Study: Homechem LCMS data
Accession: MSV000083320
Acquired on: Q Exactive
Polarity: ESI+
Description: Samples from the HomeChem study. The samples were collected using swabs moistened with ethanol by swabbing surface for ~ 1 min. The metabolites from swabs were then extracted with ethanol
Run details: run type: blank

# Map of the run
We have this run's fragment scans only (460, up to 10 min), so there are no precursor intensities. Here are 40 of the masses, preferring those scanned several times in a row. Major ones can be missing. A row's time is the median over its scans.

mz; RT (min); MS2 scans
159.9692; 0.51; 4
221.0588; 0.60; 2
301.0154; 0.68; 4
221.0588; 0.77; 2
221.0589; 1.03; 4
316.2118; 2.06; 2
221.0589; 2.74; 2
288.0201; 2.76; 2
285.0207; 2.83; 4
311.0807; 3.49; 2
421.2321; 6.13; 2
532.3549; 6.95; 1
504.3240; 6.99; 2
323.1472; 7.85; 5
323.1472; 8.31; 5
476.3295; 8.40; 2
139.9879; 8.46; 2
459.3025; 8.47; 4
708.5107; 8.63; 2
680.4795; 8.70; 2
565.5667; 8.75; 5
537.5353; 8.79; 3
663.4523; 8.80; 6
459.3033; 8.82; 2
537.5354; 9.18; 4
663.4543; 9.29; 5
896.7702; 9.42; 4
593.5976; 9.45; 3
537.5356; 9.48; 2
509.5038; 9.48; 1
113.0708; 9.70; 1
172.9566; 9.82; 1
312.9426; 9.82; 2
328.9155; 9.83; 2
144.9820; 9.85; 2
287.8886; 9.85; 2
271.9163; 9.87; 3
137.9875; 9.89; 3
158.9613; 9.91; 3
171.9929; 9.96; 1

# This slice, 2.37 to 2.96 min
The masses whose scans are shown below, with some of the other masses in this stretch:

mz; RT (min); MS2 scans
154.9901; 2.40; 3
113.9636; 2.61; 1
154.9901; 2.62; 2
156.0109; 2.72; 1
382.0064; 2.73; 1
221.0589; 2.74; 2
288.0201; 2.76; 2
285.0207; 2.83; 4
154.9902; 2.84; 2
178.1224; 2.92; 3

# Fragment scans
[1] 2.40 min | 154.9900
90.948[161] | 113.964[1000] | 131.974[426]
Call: Likely inorganic or metal-containing ion.

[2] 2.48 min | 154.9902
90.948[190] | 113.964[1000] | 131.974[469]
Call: Probably not a sample metabolite as such: iron adduct ion, FeC4H7N2O+.

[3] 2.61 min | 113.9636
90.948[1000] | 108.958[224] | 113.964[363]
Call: Likely inorganic or metal-containing ion. A better scan would help confirm this.

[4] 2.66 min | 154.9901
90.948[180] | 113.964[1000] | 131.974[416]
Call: Likely inorganic or metal-containing ion.

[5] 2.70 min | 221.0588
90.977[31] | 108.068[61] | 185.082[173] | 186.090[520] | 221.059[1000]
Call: C10H10ClN4+; most likely C10H9ClN4 as [M+H]+. No structure assigned.
Peak formulas, by exact mass:
221.059 C10H10ClN4+ (precursor)
186.090 C10H10N4+•
185.082 C10H9N4+ loss of HCl
108.068 C6H8N2+•
Ranked candidates for C10H9ClN4 [M+H]+:
4-N-(6-chloropyridazin-3-yl)benzene-1,4-diamine, Nc1ccc(Nc2ccc(Cl)nn2)cc1: 0.22
Nc1ccc(Nc2nccc(Cl)n2)cc1 (in silico): 0.03
none of these: 0.75

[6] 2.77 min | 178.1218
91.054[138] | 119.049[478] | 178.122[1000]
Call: Tentative composition C11H16NO+.
Peak formulas, by exact mass:
178.122 C11H16NO+ (precursor)
119.049 C8H7O+ loss of C3H9N
91.054 C7H7+ loss of C4H9NO

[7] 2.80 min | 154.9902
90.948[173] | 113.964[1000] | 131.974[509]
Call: Likely inorganic or metal-containing ion.

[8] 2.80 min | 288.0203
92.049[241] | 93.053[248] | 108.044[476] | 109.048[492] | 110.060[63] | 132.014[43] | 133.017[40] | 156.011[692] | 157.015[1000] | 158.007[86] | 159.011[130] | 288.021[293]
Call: [M+H]+ of C10H10ClN3O3S, probably Cc1onc(NS(=O)(=O)c2ccc(N)cc2)c1Cl.
Peak formulas, by exact mass:
288.021 C10H11ClN3O3S+ (precursor)
159.011 C6H7O3S+ loss of C4H4ClN3
156.011 C6H6NO2S+ (piece *S(=O)(=O)c1ccc(N)cc1)
133.017 C4H6ClN2O+ (piece *Nc1noc(C)c1Cl)
110.060 C6H8NO+ loss of C4H3ClN2O2S
108.044 C6H6NO+ loss of C4H5ClN2O2S
92.049 C6H6N+ (piece *c1ccc(N)cc1)
Ranked candidates for C10H10ClN3O3S [M+H]+:
Cc1onc(NS(=O)(=O)c2ccc(N)cc2)c1Cl: 0.73
none of these: 0.27

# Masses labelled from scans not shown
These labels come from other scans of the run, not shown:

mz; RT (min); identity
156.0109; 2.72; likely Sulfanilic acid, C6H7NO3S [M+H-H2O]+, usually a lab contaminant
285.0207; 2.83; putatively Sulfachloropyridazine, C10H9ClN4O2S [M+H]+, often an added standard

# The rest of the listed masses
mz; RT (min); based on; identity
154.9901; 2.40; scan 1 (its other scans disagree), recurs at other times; probably an inorganic or metal-containing ion (perhaps background, or a peak's tail)
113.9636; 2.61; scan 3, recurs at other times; probably an inorganic or metal-containing ion (perhaps background, or a peak's tail)
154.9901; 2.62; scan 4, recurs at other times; probably an inorganic or metal-containing ion (perhaps background, or a peak's tail)
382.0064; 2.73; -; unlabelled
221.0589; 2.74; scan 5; probably C10H9ClN4 [M+H]+
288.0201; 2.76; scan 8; likely Cc1onc(NS(=O)(=O)c2ccc(N)cc2)c1Cl, C10H10ClN3O3S [M+H]+, often an added standard
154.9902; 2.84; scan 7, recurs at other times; probably an inorganic or metal-containing ion (perhaps background, or a peak's tail)
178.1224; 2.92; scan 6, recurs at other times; tentatively C11H16NO+ (perhaps background, or a peak's tail)